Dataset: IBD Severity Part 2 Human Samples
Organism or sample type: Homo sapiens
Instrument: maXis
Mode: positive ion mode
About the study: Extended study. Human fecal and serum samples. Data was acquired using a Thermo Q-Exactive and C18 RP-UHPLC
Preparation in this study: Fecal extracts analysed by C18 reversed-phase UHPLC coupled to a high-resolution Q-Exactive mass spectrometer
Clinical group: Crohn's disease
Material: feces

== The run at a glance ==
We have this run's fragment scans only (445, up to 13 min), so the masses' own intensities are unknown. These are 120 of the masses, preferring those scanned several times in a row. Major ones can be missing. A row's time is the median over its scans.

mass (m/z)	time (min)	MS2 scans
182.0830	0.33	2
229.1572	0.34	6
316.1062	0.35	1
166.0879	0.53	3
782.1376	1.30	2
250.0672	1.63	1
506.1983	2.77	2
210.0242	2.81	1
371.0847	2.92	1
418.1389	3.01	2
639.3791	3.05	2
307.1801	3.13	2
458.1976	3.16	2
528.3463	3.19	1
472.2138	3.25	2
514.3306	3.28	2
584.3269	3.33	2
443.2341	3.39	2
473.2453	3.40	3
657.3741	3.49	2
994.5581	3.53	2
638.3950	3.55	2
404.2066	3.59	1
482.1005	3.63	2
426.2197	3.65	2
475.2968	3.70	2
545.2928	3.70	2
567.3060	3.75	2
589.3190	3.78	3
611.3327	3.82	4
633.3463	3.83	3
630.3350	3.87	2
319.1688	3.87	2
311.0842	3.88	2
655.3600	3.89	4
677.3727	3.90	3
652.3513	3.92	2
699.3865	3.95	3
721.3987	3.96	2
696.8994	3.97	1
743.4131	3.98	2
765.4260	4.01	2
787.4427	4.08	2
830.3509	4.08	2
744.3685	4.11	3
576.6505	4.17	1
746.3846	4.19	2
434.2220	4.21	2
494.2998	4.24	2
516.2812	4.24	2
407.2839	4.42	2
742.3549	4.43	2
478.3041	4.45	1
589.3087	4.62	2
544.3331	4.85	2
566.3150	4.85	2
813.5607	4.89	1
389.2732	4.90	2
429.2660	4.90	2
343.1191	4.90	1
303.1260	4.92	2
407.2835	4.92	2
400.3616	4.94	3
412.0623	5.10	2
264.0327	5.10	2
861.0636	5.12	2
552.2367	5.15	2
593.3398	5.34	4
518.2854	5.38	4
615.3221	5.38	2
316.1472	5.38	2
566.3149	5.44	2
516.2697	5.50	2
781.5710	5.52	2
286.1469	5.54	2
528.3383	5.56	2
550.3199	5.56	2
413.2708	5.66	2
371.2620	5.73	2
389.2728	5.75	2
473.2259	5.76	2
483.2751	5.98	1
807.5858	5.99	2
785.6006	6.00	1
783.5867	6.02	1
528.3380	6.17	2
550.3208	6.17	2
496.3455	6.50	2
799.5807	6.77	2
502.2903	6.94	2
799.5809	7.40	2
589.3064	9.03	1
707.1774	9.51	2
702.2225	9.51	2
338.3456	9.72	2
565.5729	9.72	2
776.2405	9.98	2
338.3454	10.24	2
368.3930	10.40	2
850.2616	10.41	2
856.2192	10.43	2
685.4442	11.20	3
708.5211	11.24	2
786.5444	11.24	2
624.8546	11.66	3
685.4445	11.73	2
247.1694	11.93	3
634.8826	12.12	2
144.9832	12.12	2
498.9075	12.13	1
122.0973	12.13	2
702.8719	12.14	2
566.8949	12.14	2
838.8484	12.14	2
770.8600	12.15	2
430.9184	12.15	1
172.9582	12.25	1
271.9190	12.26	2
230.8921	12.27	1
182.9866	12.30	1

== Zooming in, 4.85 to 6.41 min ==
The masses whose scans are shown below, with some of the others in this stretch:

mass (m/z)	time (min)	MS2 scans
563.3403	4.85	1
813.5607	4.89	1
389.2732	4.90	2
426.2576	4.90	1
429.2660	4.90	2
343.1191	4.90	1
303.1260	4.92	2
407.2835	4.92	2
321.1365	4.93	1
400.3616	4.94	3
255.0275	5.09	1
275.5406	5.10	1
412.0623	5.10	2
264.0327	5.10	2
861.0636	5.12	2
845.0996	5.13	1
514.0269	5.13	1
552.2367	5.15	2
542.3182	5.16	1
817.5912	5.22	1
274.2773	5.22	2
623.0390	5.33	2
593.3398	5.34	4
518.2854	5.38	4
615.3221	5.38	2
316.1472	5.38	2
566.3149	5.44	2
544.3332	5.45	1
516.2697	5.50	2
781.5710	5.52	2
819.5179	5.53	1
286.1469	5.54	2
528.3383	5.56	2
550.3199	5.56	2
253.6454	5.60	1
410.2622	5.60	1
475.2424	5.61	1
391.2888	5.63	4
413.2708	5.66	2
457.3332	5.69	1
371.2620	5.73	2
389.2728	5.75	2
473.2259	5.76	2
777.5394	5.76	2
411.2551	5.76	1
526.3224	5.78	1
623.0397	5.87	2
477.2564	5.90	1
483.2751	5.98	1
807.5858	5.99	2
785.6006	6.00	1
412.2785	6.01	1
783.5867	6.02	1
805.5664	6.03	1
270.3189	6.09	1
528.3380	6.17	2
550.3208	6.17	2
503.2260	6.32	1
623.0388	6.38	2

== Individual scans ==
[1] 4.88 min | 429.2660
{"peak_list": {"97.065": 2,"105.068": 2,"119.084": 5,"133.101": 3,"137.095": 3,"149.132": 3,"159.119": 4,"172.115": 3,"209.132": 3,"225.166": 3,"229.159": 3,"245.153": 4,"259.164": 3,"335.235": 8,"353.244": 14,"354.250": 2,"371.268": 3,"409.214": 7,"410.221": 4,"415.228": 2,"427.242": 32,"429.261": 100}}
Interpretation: Tentative composition C24H38NaO5+. A better scan would help confirm this.

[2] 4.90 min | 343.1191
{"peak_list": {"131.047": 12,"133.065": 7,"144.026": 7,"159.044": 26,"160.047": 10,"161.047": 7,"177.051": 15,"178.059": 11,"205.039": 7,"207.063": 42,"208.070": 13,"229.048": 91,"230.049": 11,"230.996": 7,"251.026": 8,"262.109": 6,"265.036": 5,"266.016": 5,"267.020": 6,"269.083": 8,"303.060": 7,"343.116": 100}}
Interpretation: Fragment formulas: 177.051 C8H10NaO3+, 159.044 C10H7O2+, 133.065 C9H9O+. Tentatively mycophenolic acid, COc1c(C)c2c(c(O)c1CC=C(C)CCC(=O)O)C(=O)OC2 (C17H20O6, [M+Na]+). Class: Isocoumarans.
Structure candidates for C17H20O6 [M+Na]+, most likely first: mycophenolic acid, COc1c(C)c2c(c(O)c1CC=C(C)CCC(=O)O)C(=O)OC2: 55%; COc1c(C)c2c(c(O)c1CCC1(C)CCC(=O)O1)C(=O)OC2: 13%; COc1c(C)c2c(c(O)c1CC=C(C)CCC(=O)O)CC(=O)O2: 8%; COc1c(C)c2c(c3c1CCC(C)(CCC(=O)O)O3)C(=O)OC2: 4%; something else: 20%

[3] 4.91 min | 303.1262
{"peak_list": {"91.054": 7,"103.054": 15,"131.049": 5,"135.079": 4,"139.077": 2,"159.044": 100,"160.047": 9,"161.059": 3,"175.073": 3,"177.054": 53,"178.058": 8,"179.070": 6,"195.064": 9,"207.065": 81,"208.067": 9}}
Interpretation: Assigned product ions: 207.065 C11H11O4+, 159.044 C10H7O2+. [M+H-H2O]+ of C17H20O6, probably mycophenolic acid, COc1c(C)c2c(c(O)c1CC=C(C)CCC(=O)O)C(=O)OC2. Class: Isocoumarans.
Structure candidates for C17H20O6 [M+H-H2O]+, most likely first: mycophenolic acid, COc1c(C)c2c(c(O)c1CC=C(C)CCC(=O)O)C(=O)OC2: 87%; COc1c(C)c2c(c(O)c1CC=C(C)CCC(=O)O)CC(=O)O2: 3%; something else: 10%

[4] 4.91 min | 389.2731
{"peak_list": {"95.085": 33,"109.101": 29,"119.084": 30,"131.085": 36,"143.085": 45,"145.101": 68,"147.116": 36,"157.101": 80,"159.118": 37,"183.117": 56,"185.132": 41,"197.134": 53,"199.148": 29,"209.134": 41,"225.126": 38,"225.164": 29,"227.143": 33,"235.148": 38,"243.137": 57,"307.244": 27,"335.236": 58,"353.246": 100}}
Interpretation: Neutral losses: 2 H2O to 353.246, 3 H2O to 335.236. Assigned ions: 353.246 C24H33O2+, 157.101 C12H13+, 145.101 C11H13+. [M+H-H2O]+ of C24H38O5, probably 7-Ketodeoxycholic acid, CC(CCC(=O)O)C1CCC2C3C(=O)CC4CC(O)CCC4(C)C3CC(O)C12C. Class: Steroids and steroid derivatives.
Structure candidates, most likely first: 7-Ketodeoxycholic acid, CC(CCC(=O)O)C1CCC2C3C(=O)CC4CC(O)CCC4(C)C3CC(O)C12C as [M+H-H2O]+: 71%; 9(11),(5beta)-Cholenic acid-3alpha-ol-12-one, CC(CCC(=O)O)C1CCC2C3CCC4CC(O)CCC4(C)C3=CC(=O)C12C as [M+H]+: 4%; something else: 25%

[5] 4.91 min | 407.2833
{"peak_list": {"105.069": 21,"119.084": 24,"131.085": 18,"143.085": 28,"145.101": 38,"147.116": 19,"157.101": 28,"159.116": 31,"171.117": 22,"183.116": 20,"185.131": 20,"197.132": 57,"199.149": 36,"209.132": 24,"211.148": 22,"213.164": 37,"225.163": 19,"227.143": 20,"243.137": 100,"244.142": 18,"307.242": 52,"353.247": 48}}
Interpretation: Neutral losses: 3 H2O to 353.247. The ion is C24H39O5+. Another ion of the same compound would help confirm this.

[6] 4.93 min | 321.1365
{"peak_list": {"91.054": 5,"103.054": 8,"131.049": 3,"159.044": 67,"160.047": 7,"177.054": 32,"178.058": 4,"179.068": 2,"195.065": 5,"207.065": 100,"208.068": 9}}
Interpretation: Comes out with scan 3, and together they fit one molecule, C17H20O6, as [M+H-H2O]+ there and [M+H]+ here. Assigned ions: 207.065 C11H11O4+, 195.065 C10H11O4+, 177.054 C10H9O3+, 159.044 C10H7O2+, 103.054 C8H7+, 91.054 C7H7+. [M+H]+ of C17H20O6, probably mycophenolic acid, COc1c(C)c2c(c(O)c1CC=C(C)CCC(=O)O)C(=O)OC2. Class: Isocoumarans.
Structure candidates for C17H20O6 [M+H]+, most likely first: mycophenolic acid, COc1c(C)c2c(c(O)c1CC=C(C)CCC(=O)O)C(=O)OC2: 83%; something else: 17%

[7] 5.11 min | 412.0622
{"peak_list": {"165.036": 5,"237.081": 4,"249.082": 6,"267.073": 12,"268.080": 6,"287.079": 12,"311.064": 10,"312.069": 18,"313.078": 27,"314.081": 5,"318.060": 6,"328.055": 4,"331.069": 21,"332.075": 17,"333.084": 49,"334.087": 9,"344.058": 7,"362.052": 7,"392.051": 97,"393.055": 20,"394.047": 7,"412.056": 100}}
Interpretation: Neutral losses: HF to 392.051. Assigned ions: 392.051 C17H12F2N3O4S+, 333.084 C17H12F3N2O2+. [M+H]+ of C17H12F3N3O4S, probably Carboxylic acid celecoxib, NS(=O)(=O)c1ccc(-n2nc(C(F)(F)F)cc2-c2ccc(C(=O)O)cc2)cc1. Class: Azoles.
Structure candidates for C17H12F3N3O4S [M+H]+, most likely first: Carboxylic acid celecoxib, NS(=O)(=O)c1ccc(-n2nc(C(F)(F)F)cc2-c2ccc(C(=O)O)cc2)cc1: 82%; something else: 18%

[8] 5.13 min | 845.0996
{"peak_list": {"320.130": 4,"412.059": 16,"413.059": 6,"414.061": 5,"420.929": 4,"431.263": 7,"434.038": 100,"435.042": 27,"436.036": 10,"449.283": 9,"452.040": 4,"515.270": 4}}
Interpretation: Comes out with scan 7, and the two masses fit one molecule, C17H12F3N3O4S, as [M+H]+ there and [2M+Na]+ here. The ion is then C34H24F6N6NaO8S2+.

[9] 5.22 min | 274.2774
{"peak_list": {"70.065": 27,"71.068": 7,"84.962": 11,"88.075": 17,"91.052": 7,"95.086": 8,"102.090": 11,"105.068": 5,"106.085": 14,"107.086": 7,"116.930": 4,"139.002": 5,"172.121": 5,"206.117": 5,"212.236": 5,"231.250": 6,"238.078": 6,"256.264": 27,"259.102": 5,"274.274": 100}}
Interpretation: Neutral losses: H2O to 256.264. Likely formula C16H35NO2 ([M+H]+, ion C16H36NO2+). A better scan would help confirm this.
Structure candidates, most likely first: Lauryldiethanolamine, CCCCCCCCCCCCN(CCO)CCO as [M+H]+: 24%; Palmitic acid, CCCCCCCCCCCCCCCC(=O)O as [M+NH4]+: 3%; something else: 73%

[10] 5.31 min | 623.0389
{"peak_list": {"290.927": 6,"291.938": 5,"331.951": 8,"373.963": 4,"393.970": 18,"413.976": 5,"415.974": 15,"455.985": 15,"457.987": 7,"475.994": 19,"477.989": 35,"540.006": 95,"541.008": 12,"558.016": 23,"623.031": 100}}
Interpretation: Reads as inorganic or metal-containing ion. A better scan would help confirm this.

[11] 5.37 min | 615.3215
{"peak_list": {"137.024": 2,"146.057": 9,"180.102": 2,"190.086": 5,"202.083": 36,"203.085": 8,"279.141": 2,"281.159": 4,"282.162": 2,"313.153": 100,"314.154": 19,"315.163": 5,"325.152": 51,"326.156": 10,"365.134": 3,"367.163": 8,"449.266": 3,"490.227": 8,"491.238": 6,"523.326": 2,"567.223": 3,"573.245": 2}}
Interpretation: Tentatively Urobilinogen, CCC1=C(C)C(Cc2[nH]c(Cc3[nH]c(CC4NC(=O)C(C)=C4CC)c(C)c3CCC(=O)O)c(CCC(=O)O)c2C)NC1=O (C33H44N4O6, [M+Na]+). Class: Tetrapyrroles and derivatives. A better scan would help confirm this.
Structure candidates for C33H44N4O6 [M+Na]+, most likely first: Urobilinogen, CCC1=C(C)C(Cc2[nH]c(Cc3[nH]c(CC4NC(=O)C(C)=C4CC)c(C)c3CCC(=O)O)c(CCC(=O)O)c2C)NC1=O: 60%; CCC1=C(C)C(Cc2[nH]c(Cc3[nH]c(CC4NC(=O)C(CC)=C4C)c(C)c3CCC(=O)O)c(CCC(=O)O)c2C)NC1=O: 6%; something else: 34%

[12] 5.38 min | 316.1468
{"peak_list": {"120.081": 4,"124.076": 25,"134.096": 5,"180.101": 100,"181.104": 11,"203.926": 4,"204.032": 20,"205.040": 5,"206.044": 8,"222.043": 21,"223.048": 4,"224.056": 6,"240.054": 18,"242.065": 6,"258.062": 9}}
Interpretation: Likely calcium adduct ion: CaC13H26NO5+.

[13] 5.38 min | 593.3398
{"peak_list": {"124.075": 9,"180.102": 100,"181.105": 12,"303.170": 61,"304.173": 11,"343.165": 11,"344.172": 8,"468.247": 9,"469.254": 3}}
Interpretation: Comes out with scan 11, and the two masses fit one molecule, C33H44N4O6, as [M+Na]+ there and [M+H]+ here. The ion is then C33H45N4O6+.
Structure candidates for C33H44N4O6 [M+H]+, most likely first: Urobilinogen, CCC1=C(C)C(Cc2[nH]c(Cc3[nH]c(CC4NC(=O)C(C)=C4CC)c(C)c3CCC(=O)O)c(CCC(=O)O)c2C)NC1=O: 30%; CCC1=C(C)C(Cc2[nH]c(Cc3[nH]c(CC4NC(=O)C(CC)=C4C)c(C)c3CCC(=O)O)c(CCC(=O)O)c2C)NC1=O: 3%; something else: 67%

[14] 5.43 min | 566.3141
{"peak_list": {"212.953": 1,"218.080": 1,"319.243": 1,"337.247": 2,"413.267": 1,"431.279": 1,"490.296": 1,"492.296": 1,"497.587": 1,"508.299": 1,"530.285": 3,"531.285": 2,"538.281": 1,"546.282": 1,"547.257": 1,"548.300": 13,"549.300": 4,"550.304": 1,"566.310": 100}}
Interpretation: Neutral losses: H2O to 548.300, 2 H2O to 530.285. Fragments: 548.300 C31H43NNaO6+, 538.281 C29H41NNaO7+, 490.296 C31H40NO4+. Likely formula C31H45NO7 ([M+Na]+, ion C31H45NNaO7+).
Structure candidates for C31H45NO7 [M+Na]+, most likely first: CC(CCC(=O)Nc1ccc(O)c(C(=O)O)c1)C1CCC2C3C(O)CC4CC(O)CCC4(C)C3CC(O)C12C (in silico): 12%; CC(CCC(=O)Nc1ccc(C(=O)O)c(O)c1)C1CCC2C3C(O)CC4CC(O)CCC4(C)C3CC(O)C12C (in silico): 4%; something else: 84%

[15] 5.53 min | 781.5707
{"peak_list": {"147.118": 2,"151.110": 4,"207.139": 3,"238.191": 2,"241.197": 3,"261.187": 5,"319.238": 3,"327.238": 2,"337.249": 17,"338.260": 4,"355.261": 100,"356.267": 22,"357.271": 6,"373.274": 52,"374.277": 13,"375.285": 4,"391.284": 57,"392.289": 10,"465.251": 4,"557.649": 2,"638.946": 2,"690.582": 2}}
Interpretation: Tentative composition C48H77O8+. A better scan would help confirm this.

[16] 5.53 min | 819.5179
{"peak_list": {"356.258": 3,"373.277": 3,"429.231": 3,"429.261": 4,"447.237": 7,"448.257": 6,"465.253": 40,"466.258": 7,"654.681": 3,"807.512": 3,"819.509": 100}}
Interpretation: Tentative composition C48H76KO8+. Another ion of the same compound would help confirm this.

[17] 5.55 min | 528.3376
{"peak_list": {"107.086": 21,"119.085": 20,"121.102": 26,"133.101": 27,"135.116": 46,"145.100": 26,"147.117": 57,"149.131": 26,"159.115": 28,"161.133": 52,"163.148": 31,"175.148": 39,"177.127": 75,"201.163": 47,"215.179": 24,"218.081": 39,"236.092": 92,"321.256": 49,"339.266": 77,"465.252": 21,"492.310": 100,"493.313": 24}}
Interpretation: Neutral losses: 2 H2O to 492.310. Assigned product ions: 492.310 C31H42NO4+, 339.266 C24H35O+, 236.092 C12H14NO4+. Tentatively CC(CCC(=O)Nc1ccc(O)c(C(=O)O)c1)C1CCC2C3C(O)CC4CC(O)CCC4(C)C3CCC12C or a related isomer (C31H45NO6, [M+H]+). Class: Steroids and steroid derivatives.
Structure candidates for C31H45NO6 [M+H]+, most likely first: CC(CCC(=O)Nc1ccc(O)c(C(=O)O)c1)C1CCC2C3C(O)CC4CC(O)CCC4(C)C3CCC12C: 25%; something else: 75%

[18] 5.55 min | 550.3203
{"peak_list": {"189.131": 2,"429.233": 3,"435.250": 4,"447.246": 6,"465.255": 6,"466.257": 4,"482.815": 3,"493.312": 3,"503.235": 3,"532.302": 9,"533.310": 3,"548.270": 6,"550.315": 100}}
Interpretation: Appears at about the same time as scan 17, and the two masses fit one molecule, C31H45NO6, as [M+H]+ there and [M+Na]+ here. So this ion is probably C31H45NNaO6+.

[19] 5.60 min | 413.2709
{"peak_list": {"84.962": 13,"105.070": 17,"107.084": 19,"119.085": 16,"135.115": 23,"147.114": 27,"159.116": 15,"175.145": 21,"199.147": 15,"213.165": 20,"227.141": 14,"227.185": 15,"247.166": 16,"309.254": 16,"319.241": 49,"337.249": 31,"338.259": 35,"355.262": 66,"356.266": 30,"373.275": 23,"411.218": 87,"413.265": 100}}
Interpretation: Likely formula C24H38O4 ([M+Na]+, ion C24H38NaO4+). Class: Steroids and steroid derivatives. A better scan would help confirm this.
Structure candidates for C24H38O4 [M+Na]+, most likely first: 3a,7k-chenodeoxy-cholic-acid, CC(CCC(=O)O)C1CCC2C3C(=O)CC4CC(O)CCC4(C)C3CCC12C: 10%; Apocholic acid, CC(CCC(=O)O)C1CCC2=C3CCC4CC(O)CCC4(C)C3CC(O)C21C: 4%; 12-Ketolithocholic acid, CC(CCC(=O)O)C1CCC2C3CCC4CC(O)CCC4(C)C3CC(=O)C12C: 4%; CC(CCC(=O)O)C1CCC2C3CC(=O)C4CC(O)CCC4(C)C3CCC12C: 3%; something else: 79%

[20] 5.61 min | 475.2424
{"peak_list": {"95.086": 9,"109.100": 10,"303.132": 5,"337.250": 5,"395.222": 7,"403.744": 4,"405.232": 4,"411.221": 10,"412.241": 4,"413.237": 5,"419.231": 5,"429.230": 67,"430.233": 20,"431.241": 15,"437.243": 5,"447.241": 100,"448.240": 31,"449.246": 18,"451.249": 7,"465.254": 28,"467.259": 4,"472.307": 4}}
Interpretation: Neutral losses: CO to 447.241, CH2O2 to 429.230, CH2O2 + H2O to 411.221. Tentative composition C20H35N4O9+. The call may need more than this one scan.

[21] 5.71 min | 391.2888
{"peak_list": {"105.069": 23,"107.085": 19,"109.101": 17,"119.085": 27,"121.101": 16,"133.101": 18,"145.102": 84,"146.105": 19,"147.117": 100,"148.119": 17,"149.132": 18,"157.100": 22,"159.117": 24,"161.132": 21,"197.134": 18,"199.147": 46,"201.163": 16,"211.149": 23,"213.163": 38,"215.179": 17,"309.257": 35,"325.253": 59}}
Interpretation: Appears at about the same time as scan 19, and together they fit one molecule, C24H38O4, as [M+Na]+ there and [M+H]+ here. Fragments: 325.253 C23H33O+, 147.117 C11H15+, 145.102 C11H13+. Tentatively 12-Ketolithocholic acid, CC(CCC(=O)O)C1CCC2C3CCC4CC(O)CCC4(C)C3CC(=O)C12C (C24H38O4, [M+H]+). Class: Steroids and steroid derivatives.
Structure candidates for C24H38O4 [M+H]+, most likely first: 12-Ketolithocholic acid, CC(CCC(=O)O)C1CCC2C3CCC4CC(O)CCC4(C)C3CC(=O)C12C: 51%; 7beta-Hydroxy-12-oxo-5beta-cholan-24-oic Acid, CC(CCC(=O)O)C1CCC2C3C(O)CC4CCCCC4(C)C3CC(=O)C12C: 4%; something else: 45%

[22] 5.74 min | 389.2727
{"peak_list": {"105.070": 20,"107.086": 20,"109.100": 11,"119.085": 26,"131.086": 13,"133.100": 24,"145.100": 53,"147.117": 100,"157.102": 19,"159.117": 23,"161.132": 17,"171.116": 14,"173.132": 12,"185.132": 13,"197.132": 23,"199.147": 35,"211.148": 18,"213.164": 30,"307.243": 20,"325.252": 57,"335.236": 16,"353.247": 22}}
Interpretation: Neutral losses: 2 H2O to 353.247, 3 H2O to 335.236, CH2O2 + H2O to 325.252. Fragment formulas: 325.252 C23H33O+, 213.164 C16H21+, 199.147 C15H19+, 147.117 C11H15+, 145.100 C11H13+, 119.085 C9H11+. Tentatively 3,12-Diketocholanic acid, CC(CCC(=O)O)C1CCC2C3CCC4CC(=O)CCC4(C)C3CC(=O)C12C (C24H36O4, [M+H]+). Class: Steroids and steroid derivatives.
Structure candidates for C24H36O4 [M+H]+, most likely first: 3,12-Diketocholanic acid, CC(CCC(=O)O)C1CCC2C3CCC4CC(=O)CCC4(C)C3CC(=O)C12C: 68%; 7,12-Dioxo-5beta-cholan-24-oic acid, CC(CCC(=O)O)C1CCC2C3C(=O)CC4CCCCC4(C)C3CC(=O)C12C: 3%; something else: 29%

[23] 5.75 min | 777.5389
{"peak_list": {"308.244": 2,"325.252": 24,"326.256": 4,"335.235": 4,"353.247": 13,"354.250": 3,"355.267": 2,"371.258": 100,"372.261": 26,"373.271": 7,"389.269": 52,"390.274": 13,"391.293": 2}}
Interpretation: Elutes with scan 22, and the two masses fit one molecule, C24H36O4, as [M+H]+ there and [2M+H]+ here. So this ion is probably C48H73O8+.

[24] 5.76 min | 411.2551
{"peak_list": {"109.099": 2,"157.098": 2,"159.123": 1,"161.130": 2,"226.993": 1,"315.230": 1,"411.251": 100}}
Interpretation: Appears at about the same time as scan 22, and the two masses fit one molecule, C24H36O4, as [M+H]+ there and [M+Na]+ here. The ion is then C24H36NaO4+.

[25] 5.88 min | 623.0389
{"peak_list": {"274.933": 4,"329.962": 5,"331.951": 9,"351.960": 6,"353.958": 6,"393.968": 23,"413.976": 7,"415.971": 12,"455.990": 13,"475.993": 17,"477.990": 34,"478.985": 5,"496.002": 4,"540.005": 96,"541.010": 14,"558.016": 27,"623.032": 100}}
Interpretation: Reads as inorganic or metal-containing ion. A better scan would help confirm this.

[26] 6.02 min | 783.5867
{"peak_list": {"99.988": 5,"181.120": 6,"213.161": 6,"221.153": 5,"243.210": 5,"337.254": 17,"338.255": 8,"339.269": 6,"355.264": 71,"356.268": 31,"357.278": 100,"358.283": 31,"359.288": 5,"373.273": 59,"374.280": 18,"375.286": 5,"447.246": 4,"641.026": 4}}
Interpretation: Assigned ions: 373.273 C24H37O3+, 357.278 C24H37O2+, 355.264 C24H35O2+, 339.269 C24H35O+, 213.161 C16H21+, 181.120 C11H17O2+. Tentatively CC(CCC(=O)O)C1CCC2C3C(O)CC4CC(OC(=O)CCC(C)C5CCC6C7C(O)CC8CC(O)CCC8(C)C7CC(O)C56C)CCC4(C)C3CCC12C or a related isomer (C48H78O8, [M+H]+).
Structure candidates for C48H78O8 [M+H]+, most likely first: CC(CCC(=O)O)C1CCC2C3C(O)CC4CC(OC(=O)CCC(C)C5CCC6C7C(O)CC8CC(O)CCC8(C)C7CC(O)C56C)CCC4(C)C3CCC12C: 38%; CC(CCC(=O)OC1CCC2(C)C(C1)CC(O)C1C2CC(O)C2(C)C(C(C)CCC(=O)O)CCC12)C1CCC2C3CCC4CC(O)CCC4(C)C3CC(O)C12C: 10%; CC(CCC(=O)OC1CCC2(C)C(C1)CC(O)C1C2CC(O)C2(C)C(C(C)CCC(=O)O)CCC12)C1CCC2C3C(O)CC4CC(O)CCC4(C)C3CCC12C: 7%; something else: 45%

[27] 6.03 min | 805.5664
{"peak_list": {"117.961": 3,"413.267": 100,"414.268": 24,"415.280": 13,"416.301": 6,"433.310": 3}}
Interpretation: Comes out with scan 26, and together they fit one molecule, C48H78O8, as [M+H]+ there and [M+Na]+ here. So this ion is probably C48H78NaO8+.

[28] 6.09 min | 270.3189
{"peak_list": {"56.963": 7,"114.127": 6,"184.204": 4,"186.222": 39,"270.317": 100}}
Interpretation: Tentative composition C18H40N+. A better scan would help confirm this.

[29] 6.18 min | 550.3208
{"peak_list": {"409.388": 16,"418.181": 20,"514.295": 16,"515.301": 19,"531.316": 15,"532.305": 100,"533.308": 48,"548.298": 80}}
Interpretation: Neutral losses: H2O to 532.305, 2 H2O to 514.295. Likely formula C31H45NO6 ([M+Na]+, ion C31H45NNaO6+). A better scan would help confirm this.
Structure candidates for C31H45NO6 [M+Na]+, most likely first: CC(CCC(=O)Nc1ccc(O)c(C(=O)O)c1)C1CCC2C3CCC4CC(O)CCC4(C)C3CC(O)C12C (in silico): 10%; CC(CCC(=O)Nc1ccc(O)c(C(=O)O)c1)C1CCC2C3C(O)CC4CC(O)CCC4(C)C3CCC12C: 3%; something else: 87%

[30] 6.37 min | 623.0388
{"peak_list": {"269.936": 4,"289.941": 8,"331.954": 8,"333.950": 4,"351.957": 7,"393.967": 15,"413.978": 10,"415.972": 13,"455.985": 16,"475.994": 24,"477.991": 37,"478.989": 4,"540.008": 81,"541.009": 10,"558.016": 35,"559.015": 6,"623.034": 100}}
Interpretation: Reads as inorganic or metal-containing ion. A better scan would help confirm this.

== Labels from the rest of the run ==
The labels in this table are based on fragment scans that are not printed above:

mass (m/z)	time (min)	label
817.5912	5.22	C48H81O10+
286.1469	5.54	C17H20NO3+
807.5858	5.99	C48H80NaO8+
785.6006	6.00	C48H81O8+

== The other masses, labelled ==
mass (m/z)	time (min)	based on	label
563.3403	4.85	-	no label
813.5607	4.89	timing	probably [2M+H]+ of the molecule that gives 389.2732 (likely 7-Ketodeoxycholic acid)
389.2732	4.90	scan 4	likely 7-Ketodeoxycholic acid, C24H38O5 [M+H-H2O]+
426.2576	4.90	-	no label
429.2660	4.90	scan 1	tentatively C24H38NaO5+
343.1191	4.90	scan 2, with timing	probably [M+Na]+ of the molecule that gives 321.1365 (likely mycophenolic acid)
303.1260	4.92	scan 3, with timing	probably [M+H-H2O]+ of the molecule that gives 321.1365 (likely mycophenolic acid)
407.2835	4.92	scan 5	probably C24H39O5+
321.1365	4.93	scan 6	likely mycophenolic acid, C17H20O6 [M+H]+
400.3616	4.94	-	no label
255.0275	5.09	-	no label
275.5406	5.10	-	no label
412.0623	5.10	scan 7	likely Carboxylic acid celecoxib, C17H12F3N3O4S [M+H]+
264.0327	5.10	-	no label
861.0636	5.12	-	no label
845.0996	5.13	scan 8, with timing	probably [2M+Na]+ of the molecule that gives 412.0623 (likely Carboxylic acid celecoxib)
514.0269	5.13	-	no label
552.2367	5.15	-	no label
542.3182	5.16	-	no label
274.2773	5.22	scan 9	probably C16H35NO2 [M+H]+
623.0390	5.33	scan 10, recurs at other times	probably an inorganic or metal-containing ion (perhaps background, or a peak's tail)
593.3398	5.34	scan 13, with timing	probably [M+H]+ of the molecule that gives 615.3221 (tentatively Urobilinogen)
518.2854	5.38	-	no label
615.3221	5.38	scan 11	tentatively Urobilinogen, C33H44N4O6 [M+Na]+
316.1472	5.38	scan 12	probably a calcium adduct ion
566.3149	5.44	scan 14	probably C31H45NO7 [M+Na]+
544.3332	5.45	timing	probably [M+H]+ of the molecule that gives 566.3149 (C31H45NO7)
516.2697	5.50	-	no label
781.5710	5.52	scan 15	tentatively C48H77O8+
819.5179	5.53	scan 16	tentatively C48H76KO8+
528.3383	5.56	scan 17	tentatively CC(CCC(=O)Nc1ccc(O)c(C(=O)O)c1)C1CCC2C3C(O)CC4CC(O)CCC4(C)C3CCC12C or an isomer, C31H45NO6 [M+H]+
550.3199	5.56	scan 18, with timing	probably [M+Na]+ of the molecule that gives 528.3383 (C31H45NO6)
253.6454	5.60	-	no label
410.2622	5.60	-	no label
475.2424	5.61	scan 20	tentatively C20H35N4O9+
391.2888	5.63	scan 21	tentatively 12-Ketolithocholic acid, C24H38O4 [M+H]+
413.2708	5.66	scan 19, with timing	probably [M+Na]+ of the molecule that gives 391.2888 (tentatively 12-Ketolithocholic acid)
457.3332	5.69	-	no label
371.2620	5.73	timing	probably [M+H-H2O]+ of the molecule that gives 389.2728 (tentatively 3,12-Diketocholanic acid)
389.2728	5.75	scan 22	tentatively 3,12-Diketocholanic acid, C24H36O4 [M+H]+
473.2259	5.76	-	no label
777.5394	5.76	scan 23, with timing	probably [2M+H]+ of the molecule that gives 389.2728 (tentatively 3,12-Diketocholanic acid)
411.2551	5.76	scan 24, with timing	probably [M+Na]+ of the molecule that gives 389.2728 (tentatively 3,12-Diketocholanic acid)
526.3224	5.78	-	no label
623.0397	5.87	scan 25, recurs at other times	probably an inorganic or metal-containing ion (perhaps background, or a peak's tail)
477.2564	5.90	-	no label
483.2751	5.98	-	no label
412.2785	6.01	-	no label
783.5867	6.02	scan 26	tentatively CC(CCC(=O)O)C1CCC2C3C(O)CC4CC(OC(=O)CCC(C)C5CCC6C7C(O)CC8CC(O)CCC8(C)C7CC(O)C56C)CCC4(C)C3CCC12C or an isomer, C48H78O8 [M+H]+
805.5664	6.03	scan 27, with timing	probably [M+Na]+ of the molecule that gives 783.5867 (C48H78O8)
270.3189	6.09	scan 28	tentatively C18H40N+
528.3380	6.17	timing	probably [M+H]+ of the molecule that gives 550.3208 (C31H45NO6)
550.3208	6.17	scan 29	probably C31H45NO6 [M+Na]+
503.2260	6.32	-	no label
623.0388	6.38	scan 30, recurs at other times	probably an inorganic or metal-containing ion (perhaps background, or a peak's tail)

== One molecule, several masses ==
- At 4.90 min, 2 masses probably come from one molecule, likely 7-Ketodeoxycholic acid (C24H38O5): 389.2732 [M+H-H2O]+ and 813.5607 [2M+H]+.
- At 4.93 min, 3 masses probably come from one molecule, likely mycophenolic acid (C17H20O6): 321.1365 [M+H]+, 343.1191 [M+Na]+ and 303.1260 [M+H-H2O]+.
- At 5.10 min, 2 masses probably come from one molecule, likely Carboxylic acid celecoxib (C17H12F3N3O4S): 412.0623 [M+H]+ and 845.0996 [2M+Na]+.
- At 5.38 min, 2 masses probably come from one molecule, tentatively Urobilinogen (C33H44N4O6): 615.3221 [M+Na]+ and 593.3398 [M+H]+.
- At 5.44 min, 2 masses probably come from one molecule, C31H45NO7: 566.3149 [M+Na]+ and 544.3332 [M+H]+.
- At 5.56 min, 2 masses probably come from one molecule, tentatively CC(CCC(=O)Nc1ccc(O)c(C(=O)O)c1)C1CCC2C3C(O)CC4CC(O)CCC4(C)C3CCC12C or an isomer (C31H45NO6): 528.3383 [M+H]+ and 550.3199 [M+Na]+.
- At 5.63 min, 2 masses probably come from one molecule, tentatively 12-Ketolithocholic acid (C24H38O4): 391.2888 [M+H]+ and 413.2708 [M+Na]+.
- At 5.75 min, 4 masses probably come from one molecule, tentatively 3,12-Diketocholanic acid (C24H36O4): 389.2728 [M+H]+, 411.2551 [M+Na]+, 371.2620 [M+H-H2O]+ and 777.5394 [2M+H]+.
- At 6.02 min, 2 masses probably come from one molecule, tentatively CC(CCC(=O)O)C1CCC2C3C(O)CC4CC(OC(=O)CCC(C)C5CCC6C7C(O)CC8CC(O)CCC8(C)C7CC(O)C56C)CCC4(C)C3CCC12C or an isomer (C48H78O8): 783.5867 [M+H]+ and 805.5664 [M+Na]+.
- At 6.17 min, 2 masses probably come from one molecule, C31H45NO6: 550.3208 [M+Na]+ and 528.3380 [M+H]+.